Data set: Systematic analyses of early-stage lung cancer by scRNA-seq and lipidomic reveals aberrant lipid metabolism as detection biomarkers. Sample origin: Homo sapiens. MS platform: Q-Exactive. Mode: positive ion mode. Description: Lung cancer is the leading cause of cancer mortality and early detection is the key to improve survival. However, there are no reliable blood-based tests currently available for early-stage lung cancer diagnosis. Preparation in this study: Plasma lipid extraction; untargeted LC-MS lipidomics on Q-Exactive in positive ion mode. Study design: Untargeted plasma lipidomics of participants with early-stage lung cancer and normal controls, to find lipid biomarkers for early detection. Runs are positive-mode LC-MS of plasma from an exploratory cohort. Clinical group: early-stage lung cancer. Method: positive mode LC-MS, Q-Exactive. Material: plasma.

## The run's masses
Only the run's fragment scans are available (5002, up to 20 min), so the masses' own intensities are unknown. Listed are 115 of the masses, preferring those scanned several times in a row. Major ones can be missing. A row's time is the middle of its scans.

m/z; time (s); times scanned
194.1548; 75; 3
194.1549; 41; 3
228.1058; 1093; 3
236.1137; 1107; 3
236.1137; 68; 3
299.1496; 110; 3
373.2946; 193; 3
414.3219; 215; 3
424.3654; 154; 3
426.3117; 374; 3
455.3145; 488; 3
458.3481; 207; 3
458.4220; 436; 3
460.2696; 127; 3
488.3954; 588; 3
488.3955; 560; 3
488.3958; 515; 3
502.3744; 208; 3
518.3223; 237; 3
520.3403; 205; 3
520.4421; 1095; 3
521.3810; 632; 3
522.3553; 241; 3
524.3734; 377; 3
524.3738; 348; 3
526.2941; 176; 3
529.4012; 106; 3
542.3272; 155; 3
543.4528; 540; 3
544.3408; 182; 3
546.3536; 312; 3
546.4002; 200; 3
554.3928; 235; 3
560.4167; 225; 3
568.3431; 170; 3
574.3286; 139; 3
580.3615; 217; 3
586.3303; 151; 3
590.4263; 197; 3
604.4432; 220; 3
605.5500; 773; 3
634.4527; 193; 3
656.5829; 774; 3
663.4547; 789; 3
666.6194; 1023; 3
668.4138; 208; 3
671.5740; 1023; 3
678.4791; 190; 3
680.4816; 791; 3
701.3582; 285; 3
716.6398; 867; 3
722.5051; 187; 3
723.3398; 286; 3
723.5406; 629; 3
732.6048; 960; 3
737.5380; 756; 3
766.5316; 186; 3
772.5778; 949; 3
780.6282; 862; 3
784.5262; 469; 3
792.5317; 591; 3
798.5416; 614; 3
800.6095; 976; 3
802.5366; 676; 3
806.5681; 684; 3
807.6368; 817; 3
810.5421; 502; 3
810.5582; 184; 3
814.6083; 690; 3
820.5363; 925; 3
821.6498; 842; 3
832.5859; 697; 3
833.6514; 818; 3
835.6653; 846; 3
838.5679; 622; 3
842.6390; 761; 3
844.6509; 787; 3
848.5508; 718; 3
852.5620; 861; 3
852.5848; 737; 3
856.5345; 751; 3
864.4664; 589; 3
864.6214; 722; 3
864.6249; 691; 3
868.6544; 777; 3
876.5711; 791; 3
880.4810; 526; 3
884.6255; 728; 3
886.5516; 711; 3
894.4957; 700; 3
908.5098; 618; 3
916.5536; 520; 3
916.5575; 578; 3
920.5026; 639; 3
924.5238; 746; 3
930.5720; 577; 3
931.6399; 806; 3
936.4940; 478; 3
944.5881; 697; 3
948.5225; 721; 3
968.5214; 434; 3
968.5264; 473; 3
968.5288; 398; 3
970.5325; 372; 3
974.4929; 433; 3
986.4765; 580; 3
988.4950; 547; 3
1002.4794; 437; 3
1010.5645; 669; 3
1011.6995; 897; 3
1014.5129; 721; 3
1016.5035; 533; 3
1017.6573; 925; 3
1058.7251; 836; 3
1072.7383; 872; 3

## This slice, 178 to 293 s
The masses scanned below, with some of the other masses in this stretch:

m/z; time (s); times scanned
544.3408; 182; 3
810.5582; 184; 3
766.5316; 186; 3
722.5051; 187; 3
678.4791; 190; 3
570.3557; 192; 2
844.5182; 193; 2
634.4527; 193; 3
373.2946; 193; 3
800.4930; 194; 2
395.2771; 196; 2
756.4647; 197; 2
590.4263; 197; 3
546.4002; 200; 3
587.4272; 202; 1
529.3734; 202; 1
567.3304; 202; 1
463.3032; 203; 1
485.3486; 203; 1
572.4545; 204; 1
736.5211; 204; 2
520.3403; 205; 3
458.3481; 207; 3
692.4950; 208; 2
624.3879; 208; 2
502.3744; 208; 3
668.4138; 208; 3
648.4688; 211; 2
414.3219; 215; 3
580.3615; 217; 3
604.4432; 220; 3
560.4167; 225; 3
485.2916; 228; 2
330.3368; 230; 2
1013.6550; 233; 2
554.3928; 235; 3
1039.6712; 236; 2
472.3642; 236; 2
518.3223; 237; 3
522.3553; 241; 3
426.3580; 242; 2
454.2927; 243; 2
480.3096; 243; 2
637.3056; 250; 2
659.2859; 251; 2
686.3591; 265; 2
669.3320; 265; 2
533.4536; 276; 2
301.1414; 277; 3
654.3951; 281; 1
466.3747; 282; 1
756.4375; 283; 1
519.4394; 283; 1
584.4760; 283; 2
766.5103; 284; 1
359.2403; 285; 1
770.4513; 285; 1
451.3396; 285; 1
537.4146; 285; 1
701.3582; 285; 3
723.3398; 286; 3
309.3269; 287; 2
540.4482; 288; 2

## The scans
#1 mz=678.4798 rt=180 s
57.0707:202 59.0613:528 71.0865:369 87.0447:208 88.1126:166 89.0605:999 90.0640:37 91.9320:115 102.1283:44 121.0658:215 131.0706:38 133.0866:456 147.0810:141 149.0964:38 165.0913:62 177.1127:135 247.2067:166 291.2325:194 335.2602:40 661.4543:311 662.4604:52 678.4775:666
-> Ion C35H68NO11+, likely [M+NH4]+ of C35H64O11; structure open. Likely class: Phenol ethers.
Structure candidates for C35H64O11 [M+NH4]+, most likely first:
  CCCCCCCCCc1ccc(OCCOCCOCCOCCOCCOCCOCCOCCOCCOCCO)cc1, p=49%
  CCCCCCCCCc1ccccc1OCCOCCOCCOCCOCCOCCOCCOCCOCCOCCO, p=9%
  CCC(C)CCC(CC)c1ccc(OCCOCCOCCOCCOCCOCCOCCOCCOCCOCCO)cc1, p=6%
  CC(C)CCCCCCc1ccc(OCCOCCOCCOCCOCCOCCOCCOCCOCCOCCO)cc1, p=3%
  not listed, p=33%
Peaks:
  57.0707 = C4H9+
  71.0865 = C5H11+
  87.0447 = C4H7O2+
  89.0605 = C4H9O2+
  121.0658 = C8H9O+
  133.0866 = C6H13O3+
  147.0810 = C10H11O+
  165.0913 = C10H13O2+
  177.1127 = C8H17O4+
  247.2067 = C17H27O+
  291.2325 = C19H31O2+
  335.2602 = C21H35O3+
  661.4543 = C35H65O11+ (NH3 lost)
  678.4775 = C35H68NO11+ (precursor)

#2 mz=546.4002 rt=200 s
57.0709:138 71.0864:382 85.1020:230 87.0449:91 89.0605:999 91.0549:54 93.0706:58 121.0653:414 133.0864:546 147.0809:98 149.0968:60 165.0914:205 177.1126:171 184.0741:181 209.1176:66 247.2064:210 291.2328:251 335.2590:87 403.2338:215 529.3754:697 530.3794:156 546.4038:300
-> Tentatively CCCCCCCCCc1ccc(OCCOCCOCCOCCOCCOCCOCCO)cc1 or a related isomer (C29H52O8, [M+NH4]+). Likely class: Benzene and substituted derivatives.
Structure candidates for C29H52O8 [M+NH4]+, most likely first:
  CCCCCCCCCc1ccc(OCCOCCOCCOCCOCCOCCOCCO)cc1, p=22%
  CCCCCCC(C)(C)c1ccc(OCCOCCOCCOCCOCCOCCOCCO)cc1, p=18%
  not listed, p=60%
Peaks:
  57.0709 = C4H9+
  71.0864 = C5H11+
  85.1020 = C6H13+
  87.0449 = C4H7O2+
  91.0549 = C7H7+
  93.0706 = C7H9+
  121.0653 = C8H9O+
  147.0809 = C10H11O+
  149.0968 = C10H13O+
  165.0914 = C10H13O2+
  209.1176 = C12H17O3+
  247.2064 = C17H27O+
  291.2328 = C19H31O2+
  403.2338 = C20H35O8+
  529.3754 = C29H53O8+ (NH3 lost)
  546.4038 = C29H56NO8+ (precursor)

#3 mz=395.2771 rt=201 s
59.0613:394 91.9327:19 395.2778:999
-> Composition C21H40NaO5+; not identified further. Another ion of the same compound would help confirm this.

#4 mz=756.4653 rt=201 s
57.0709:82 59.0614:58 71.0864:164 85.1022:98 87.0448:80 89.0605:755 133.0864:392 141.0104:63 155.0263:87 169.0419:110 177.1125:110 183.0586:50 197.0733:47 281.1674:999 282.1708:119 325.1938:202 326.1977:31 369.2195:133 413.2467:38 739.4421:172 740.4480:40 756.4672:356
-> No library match. No confident formula. Neutral losses: NH3 to 739.4421. Fragments with one fitting formula: 89.0605 C4H9O2+, 87.0448 C4H7O2+, 85.1022 C6H13+, 71.0864 C5H11+, 59.0614 C2H7N2+, 57.0709 C4H9+. Commonly read as 89.0605 (polyethylene glycol unit), though other structures fit.

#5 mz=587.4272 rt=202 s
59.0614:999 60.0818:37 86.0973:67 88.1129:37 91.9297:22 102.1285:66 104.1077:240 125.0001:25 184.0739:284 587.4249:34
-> Best ion formula, uncertain: C31H59N2O8+. Another ion of the same compound would help confirm this.
Peaks:
  59.0614 = C2H7N2+
  86.0973 = C5H12N+
  102.1285 = C6H16N+
  104.1077 = C5H14NO+
  587.4249 = C31H59N2O8+ (precursor)

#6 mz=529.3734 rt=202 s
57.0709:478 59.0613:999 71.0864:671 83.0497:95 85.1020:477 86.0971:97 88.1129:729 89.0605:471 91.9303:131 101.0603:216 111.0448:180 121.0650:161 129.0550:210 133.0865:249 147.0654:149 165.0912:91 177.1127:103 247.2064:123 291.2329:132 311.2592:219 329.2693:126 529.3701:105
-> Elutes with scan 2, and the two masses fit one molecule, C29H52O8, as [M+NH4]+ there and [M+H]+ here. So this ion is probably C29H53O8+.
Peaks:
  57.0709 = C4H9+
  71.0864 = C5H11+
  83.0497 = C5H7O+
  85.1020 = C6H13+
  101.0603 = C5H9O2+
  111.0448 = C6H7O2+
  121.0650 = C8H9O+
  129.0550 = C6H9O3+
  147.0654 = C6H11O4+
  165.0912 = C10H13O2+
  247.2064 = C17H27O+
  291.2329 = C19H31O2+
  311.2592 = C19H35O3+
  329.2693 = C19H37O4+

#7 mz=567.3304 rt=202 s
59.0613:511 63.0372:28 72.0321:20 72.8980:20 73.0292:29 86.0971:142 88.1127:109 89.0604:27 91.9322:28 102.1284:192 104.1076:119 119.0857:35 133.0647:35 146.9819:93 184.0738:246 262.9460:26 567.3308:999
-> Comes out with scan 2, and the two masses fit one molecule, C29H52O8, as [M+NH4]+ there and [M+K]+ here. From this scan alone: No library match. No confident formula. Fragments with one fitting formula: 104.1076 C5H14NO+, 102.1284 C6H16N+, 89.0604 C4H9O2+, 88.1127 C5H14N+, 86.0971 C5H12N+, 73.0292 C3H5O2+, 59.0613 C2H7N2+. Commonly read as 104.1076 (choline), though other structures fit.

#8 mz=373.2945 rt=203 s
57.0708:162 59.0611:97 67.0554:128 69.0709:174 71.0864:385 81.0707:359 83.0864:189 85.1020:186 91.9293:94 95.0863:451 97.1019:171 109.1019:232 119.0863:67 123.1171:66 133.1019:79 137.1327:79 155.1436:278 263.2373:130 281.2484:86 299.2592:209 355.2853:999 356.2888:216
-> Lipid MG 18:1;O (C21H40O5, [M+H]+); chains and positions are not fixed.
Peaks:
  57.0708 = C4H9+
  67.0554 = C5H7+
  69.0709 = C5H9+
  71.0864 = C5H11+
  81.0707 = C6H9+
  83.0864 = C6H11+
  85.1020 = C6H13+
  95.0863 = C7H11+
  97.1019 = C7H13+
  109.1019 = C8H13+
  119.0863 = C9H11+
  123.1171 = C9H15+
  133.1019 = C10H13+
  137.1327 = C10H17+
  155.1436 = C10H19O+
  263.2373 = C18H31O+
  281.2484 = C18H33O2+ (C3H8O3 lost)
  299.2592 = C18H35O3+ (C3H6O2 lost)
  355.2853 = C21H39O4+ (H2O lost)

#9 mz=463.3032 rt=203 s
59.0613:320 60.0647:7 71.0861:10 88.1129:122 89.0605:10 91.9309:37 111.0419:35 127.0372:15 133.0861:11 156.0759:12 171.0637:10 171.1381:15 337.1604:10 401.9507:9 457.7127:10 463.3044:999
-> Composition C25H44NaO6+; not identified further. Another ion of the same compound would help confirm this.

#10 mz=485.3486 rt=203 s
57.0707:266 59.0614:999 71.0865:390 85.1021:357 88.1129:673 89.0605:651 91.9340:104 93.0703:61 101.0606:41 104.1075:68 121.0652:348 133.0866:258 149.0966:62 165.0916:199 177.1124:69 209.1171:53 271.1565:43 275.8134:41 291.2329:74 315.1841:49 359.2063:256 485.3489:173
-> Composition C27H49O7+; not identified further. Likely class: Benzene and substituted derivatives.
Peaks:
  57.0707 = C4H9+
  71.0865 = C5H11+
  85.1021 = C6H13+
  93.0703 = C7H9+
  101.0606 = C5H9O2+
  121.0652 = C8H9O+
  149.0966 = C10H13O+
  165.0916 = C10H13O2+
  209.1171 = C12H17O3+
  271.1565 = C14H23O5+
  291.2329 = C19H31O2+
  315.1841 = C16H27O6+
  359.2063 = C18H31O7+
  485.3489 = C27H49O7+ (precursor)

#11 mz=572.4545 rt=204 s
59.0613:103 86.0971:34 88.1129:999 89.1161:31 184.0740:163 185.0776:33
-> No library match. No confident formula. Fragments with one fitting formula: 88.1129 C5H14N+, 59.0613 C2H7N2+.

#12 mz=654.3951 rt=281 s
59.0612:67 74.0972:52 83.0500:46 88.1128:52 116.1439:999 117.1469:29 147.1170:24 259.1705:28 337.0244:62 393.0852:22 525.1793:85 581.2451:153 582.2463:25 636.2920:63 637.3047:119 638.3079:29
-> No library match. No confident formula. Fragments with one fitting formula: 116.1439 C7H18N+, 88.1128 C5H14N+, 74.0972 C4H12N+, 59.0612 C2H7N2+.

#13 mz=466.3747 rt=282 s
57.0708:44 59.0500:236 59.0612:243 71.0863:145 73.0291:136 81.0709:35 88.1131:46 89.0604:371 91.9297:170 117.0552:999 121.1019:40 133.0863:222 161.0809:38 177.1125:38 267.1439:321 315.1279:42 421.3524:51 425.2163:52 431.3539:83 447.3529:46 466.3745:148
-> Tentatively CCCCCCCCCCCCCOCCOCCOCCOCCOCC(=O)OC or a related isomer (C24H48O7, [M+NH4]+). Likely class: Carboxylic acids and derivatives.
Peaks:
  57.0708 = C4H9+
  59.0500 = C3H7O+
  71.0863 = C5H11+
  73.0291 = C3H5O2+
  117.0552 = C5H9O3+
  121.1019 = C9H13+
  267.1439 = C11H23O7+
  421.3524 = C23H49O6+ (CH3NO lost)
  466.3745 = C24H52NO7+ (precursor)

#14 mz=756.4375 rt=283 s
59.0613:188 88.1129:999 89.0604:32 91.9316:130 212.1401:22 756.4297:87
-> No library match. No confident formula. Fragments with one fitting formula: 88.1129 C5H14N+, 59.0613 C2H7N2+.

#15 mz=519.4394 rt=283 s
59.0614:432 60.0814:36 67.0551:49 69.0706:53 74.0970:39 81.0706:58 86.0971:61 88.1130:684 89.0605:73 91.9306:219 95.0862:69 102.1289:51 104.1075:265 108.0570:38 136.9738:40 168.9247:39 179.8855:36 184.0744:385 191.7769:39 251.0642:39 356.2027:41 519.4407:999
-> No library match. No confident formula. Fragments with one fitting formula: 104.1075 C5H14NO+, 102.1289 C6H16N+, 95.0862 C7H11+, 89.0605 C4H9O2+, 88.1130 C5H14N+, 86.0971 C5H12N+, 81.0706 C6H9+, 74.0970 C4H12N+, 69.0706 C5H9+, 67.0551 C5H7+, 60.0814 C3H10N+, 59.0614 C2H7N2+. Commonly read as 104.1075 (choline), though other structures fit.

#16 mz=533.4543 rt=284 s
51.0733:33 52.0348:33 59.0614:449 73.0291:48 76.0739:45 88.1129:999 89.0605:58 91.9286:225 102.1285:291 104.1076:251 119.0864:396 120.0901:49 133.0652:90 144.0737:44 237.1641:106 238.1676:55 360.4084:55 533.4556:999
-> Composition C32H62NaO4+; not identified further. Another ion of the same compound would help confirm this. Some main peaks are unassigned, so the spectrum may be mixed.

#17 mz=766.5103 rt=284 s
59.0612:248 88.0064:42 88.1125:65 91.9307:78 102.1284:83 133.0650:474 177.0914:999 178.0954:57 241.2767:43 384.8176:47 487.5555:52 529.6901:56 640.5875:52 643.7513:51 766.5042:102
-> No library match. No confident formula. Fragments with one fitting formula: 102.1284 C6H16N+, 88.1125 C5H14N+, 59.0612 C2H7N2+.

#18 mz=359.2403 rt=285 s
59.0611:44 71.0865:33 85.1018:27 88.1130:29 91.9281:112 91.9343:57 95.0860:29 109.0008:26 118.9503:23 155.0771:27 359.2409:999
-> Composition C17H36NaO6+; not identified further. Another ion of the same compound would help confirm this.

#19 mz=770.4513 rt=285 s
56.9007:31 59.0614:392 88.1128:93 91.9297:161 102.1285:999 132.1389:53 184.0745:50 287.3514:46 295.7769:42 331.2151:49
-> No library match. No confident formula. Fragments with one fitting formula: 132.1389 C7H18NO+, 102.1285 C6H16N+, 88.1128 C5H14N+, 59.0614 C2H7N2+.

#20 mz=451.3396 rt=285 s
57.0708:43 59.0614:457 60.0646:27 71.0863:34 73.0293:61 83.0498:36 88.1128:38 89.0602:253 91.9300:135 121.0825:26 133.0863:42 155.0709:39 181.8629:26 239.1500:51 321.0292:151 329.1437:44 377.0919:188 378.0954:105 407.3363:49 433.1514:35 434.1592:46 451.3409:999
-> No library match. No confident formula. Fragments with one fitting formula: 89.0602 C4H9O2+, 88.1128 C5H14N+, 73.0293 C3H5O2+, 71.0863 C5H11+, 59.0614 C2H7N2+, 57.0708 C4H9+. Commonly read as 89.0602 (polyethylene glycol unit), though other structures fit.

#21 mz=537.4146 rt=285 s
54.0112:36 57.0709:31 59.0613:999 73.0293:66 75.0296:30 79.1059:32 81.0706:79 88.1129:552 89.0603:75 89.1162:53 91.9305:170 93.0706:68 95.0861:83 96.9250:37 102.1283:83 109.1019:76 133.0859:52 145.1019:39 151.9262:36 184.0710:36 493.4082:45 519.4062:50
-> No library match. No confident formula. Fragments with one fitting formula: 109.1019 C8H13+, 102.1283 C6H16N+, 95.0861 C7H11+, 93.0706 C7H9+, 89.0603 C4H9O2+, 88.1129 C5H14N+, 81.0706 C6H9+, 73.0293 C3H5O2+, 59.0613 C2H7N2+.

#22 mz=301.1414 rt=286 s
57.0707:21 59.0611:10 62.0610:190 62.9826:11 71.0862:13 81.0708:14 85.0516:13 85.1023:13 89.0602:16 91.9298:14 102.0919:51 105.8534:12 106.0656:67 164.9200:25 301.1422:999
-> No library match. Candidate ion formulas, none certain: C14H17N6O2+, score 0.16. Fragments with one fitting formula: 106.0656 C7H8N+, 89.0602 C4H9O2+, 85.1023 C6H13+, 81.0708 C6H9+, 71.0862 C5H11+, 62.0610 C2H8NO+, 59.0611 C2H7N2+, 57.0707 C4H9+.

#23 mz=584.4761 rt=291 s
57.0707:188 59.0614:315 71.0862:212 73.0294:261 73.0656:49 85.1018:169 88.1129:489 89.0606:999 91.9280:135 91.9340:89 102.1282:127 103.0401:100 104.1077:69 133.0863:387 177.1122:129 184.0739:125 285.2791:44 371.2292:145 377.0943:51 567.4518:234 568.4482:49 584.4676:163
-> Composition C30H66NO9+; not identified further. Likely class: Organooxygen compounds. This scan alone may not settle the call.
Peaks:
  57.0707 = C4H9+
  71.0862 = C5H11+
  73.0294 = C3H5O2+
  73.0656 = C4H9O+
  85.1018 = C6H13+
  89.0606 = C4H9O2+
  103.0401 = C4H7O3+
  133.0863 = C6H13O3+
  177.1122 = C8H17O4+
  285.2791 = C18H37O2+
  371.2292 = C16H35O9+
  567.4518 = C30H63O9+ (NH3 lost)
  568.4482 = C29H62NO9+ (CH4 lost)

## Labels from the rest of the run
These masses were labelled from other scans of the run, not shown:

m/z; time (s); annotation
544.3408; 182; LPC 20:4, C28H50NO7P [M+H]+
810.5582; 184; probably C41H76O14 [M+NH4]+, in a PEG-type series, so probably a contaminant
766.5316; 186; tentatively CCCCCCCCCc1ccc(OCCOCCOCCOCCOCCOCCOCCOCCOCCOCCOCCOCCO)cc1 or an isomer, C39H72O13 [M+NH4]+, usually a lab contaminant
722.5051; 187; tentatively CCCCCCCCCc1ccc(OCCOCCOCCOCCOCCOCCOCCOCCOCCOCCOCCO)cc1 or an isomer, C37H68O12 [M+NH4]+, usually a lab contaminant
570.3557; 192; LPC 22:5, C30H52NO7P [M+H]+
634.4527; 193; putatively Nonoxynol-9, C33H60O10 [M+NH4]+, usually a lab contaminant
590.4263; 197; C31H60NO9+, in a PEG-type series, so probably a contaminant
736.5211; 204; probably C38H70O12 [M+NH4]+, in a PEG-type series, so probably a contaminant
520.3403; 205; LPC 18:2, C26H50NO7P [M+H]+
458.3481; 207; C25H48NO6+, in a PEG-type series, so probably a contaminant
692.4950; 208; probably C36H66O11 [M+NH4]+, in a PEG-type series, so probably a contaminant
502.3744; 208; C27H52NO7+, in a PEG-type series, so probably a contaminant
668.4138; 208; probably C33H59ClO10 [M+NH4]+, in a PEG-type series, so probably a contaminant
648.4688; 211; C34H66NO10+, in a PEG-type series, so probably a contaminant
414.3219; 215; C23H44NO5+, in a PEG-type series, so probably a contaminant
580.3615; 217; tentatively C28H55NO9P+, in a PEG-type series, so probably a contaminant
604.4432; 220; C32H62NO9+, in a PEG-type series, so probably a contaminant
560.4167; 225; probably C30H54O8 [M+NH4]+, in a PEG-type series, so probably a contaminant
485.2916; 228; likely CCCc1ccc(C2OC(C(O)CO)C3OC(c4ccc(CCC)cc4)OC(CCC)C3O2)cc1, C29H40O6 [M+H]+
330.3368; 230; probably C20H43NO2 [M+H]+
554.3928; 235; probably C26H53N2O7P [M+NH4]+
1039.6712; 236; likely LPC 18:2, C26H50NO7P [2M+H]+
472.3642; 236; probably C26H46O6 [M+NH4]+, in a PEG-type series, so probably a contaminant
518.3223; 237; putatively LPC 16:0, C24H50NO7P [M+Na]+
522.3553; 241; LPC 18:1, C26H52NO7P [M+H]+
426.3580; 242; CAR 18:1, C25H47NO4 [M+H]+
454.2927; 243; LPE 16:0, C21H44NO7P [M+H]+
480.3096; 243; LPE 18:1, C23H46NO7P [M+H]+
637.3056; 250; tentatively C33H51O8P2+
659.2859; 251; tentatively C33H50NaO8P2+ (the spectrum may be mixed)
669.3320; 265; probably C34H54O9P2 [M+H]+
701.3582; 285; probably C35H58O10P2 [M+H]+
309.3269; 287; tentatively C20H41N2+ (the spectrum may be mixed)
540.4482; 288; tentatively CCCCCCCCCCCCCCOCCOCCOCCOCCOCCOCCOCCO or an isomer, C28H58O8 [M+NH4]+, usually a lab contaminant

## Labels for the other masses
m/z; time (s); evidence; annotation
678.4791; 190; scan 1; probably C35H64O11 [M+NH4]+, in a PEG-type series, so probably a contaminant
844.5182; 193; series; likely a PEG-type polymer or detergent, one of a series with steps of C2H4O
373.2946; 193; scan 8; MG 18:1;O, C21H40O5 [M+H]+
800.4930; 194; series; likely a PEG-type polymer or detergent, one of a series with steps of C2H4O
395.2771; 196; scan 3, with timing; probably [M+Na]+ of the molecule that gives 373.2946 (MG 18:1;O)
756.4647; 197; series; likely a PEG-type polymer or detergent, one of a series with steps of C2H4O
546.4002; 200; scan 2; tentatively CCCCCCCCCc1ccc(OCCOCCOCCOCCOCCOCCOCCO)cc1 or an isomer, C29H52O8 [M+NH4]+, usually a lab contaminant
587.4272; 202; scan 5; tentatively C31H59N2O8+
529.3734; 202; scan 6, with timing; probably [M+H]+ of the molecule that gives 546.4002 (tentatively CCCCCCCCCc1ccc(OCCOCCOCCOCCOCCOCCOCCO)cc1 or an isomer), usually a lab contaminant
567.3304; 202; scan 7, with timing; probably [M+K]+ of the molecule that gives 546.4002 (tentatively CCCCCCCCCc1ccc(OCCOCCOCCOCCOCCOCCOCCO)cc1 or an isomer), usually a lab contaminant
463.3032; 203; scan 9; probably C25H44NaO6+
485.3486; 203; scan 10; C27H49O7+
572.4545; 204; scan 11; not assigned
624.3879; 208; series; likely a PEG-type polymer or detergent, one of a series with steps of C2H4O
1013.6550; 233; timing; probably [2M+Na]+ of the molecule that gives 518.3223 (putatively LPC 16:0)
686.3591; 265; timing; probably [M+NH4]+ of the molecule that gives 669.3320 (C34H54O9P2)
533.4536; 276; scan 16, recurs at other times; probably C32H62NaO4+ (the spectrum may be mixed) (perhaps background, or a peak's tail)
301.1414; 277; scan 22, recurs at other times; not assigned (perhaps background, or a peak's tail)
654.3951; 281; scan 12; not assigned
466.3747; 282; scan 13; tentatively CCCCCCCCCCCCCOCCOCCOCCOCCOCC(=O)OC or an isomer, C24H48O7 [M+NH4]+, usually a lab contaminant
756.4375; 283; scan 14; not assigned
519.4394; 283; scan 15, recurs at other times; not assigned (perhaps background, or a peak's tail)
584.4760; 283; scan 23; probably C30H66NO9+
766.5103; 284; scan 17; not assigned
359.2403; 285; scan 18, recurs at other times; probably C17H36NaO6+ (perhaps background, or a peak's tail)
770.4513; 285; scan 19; not assigned
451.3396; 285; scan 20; not assigned
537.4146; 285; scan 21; not assigned
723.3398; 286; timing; probably [M+Na]+ of the molecule that gives 701.3582 (C35H58O10P2)

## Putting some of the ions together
- At 193 s, 2 masses probably come from one molecule, MG 18:1;O (C21H40O5): 373.2946 [M+H]+ and 395.2771 [M+Na]+.
- At 200 s, 3 masses probably come from one molecule, tentatively CCCCCCCCCc1ccc(OCCOCCOCCOCCOCCOCCOCCO)cc1 or an isomer (C29H52O8), usually a lab contaminant: 546.4002 [M+NH4]+, 529.3734 [M+H]+ and 567.3304 [M+K]+.
- At 237 s, 2 masses probably come from one molecule, putatively LPC 16:0 (C24H50NO7P): 518.3223 [M+Na]+ and 1013.6550 [2M+Na]+.
- At 265 s, 2 masses probably come from one molecule, C34H54O9P2: 669.3320 [M+H]+ and 686.3591 [M+NH4]+.
- At 285 s, 2 masses probably come from one molecule, C35H58O10P2: 701.3582 [M+H]+ and 723.3398 [M+Na]+.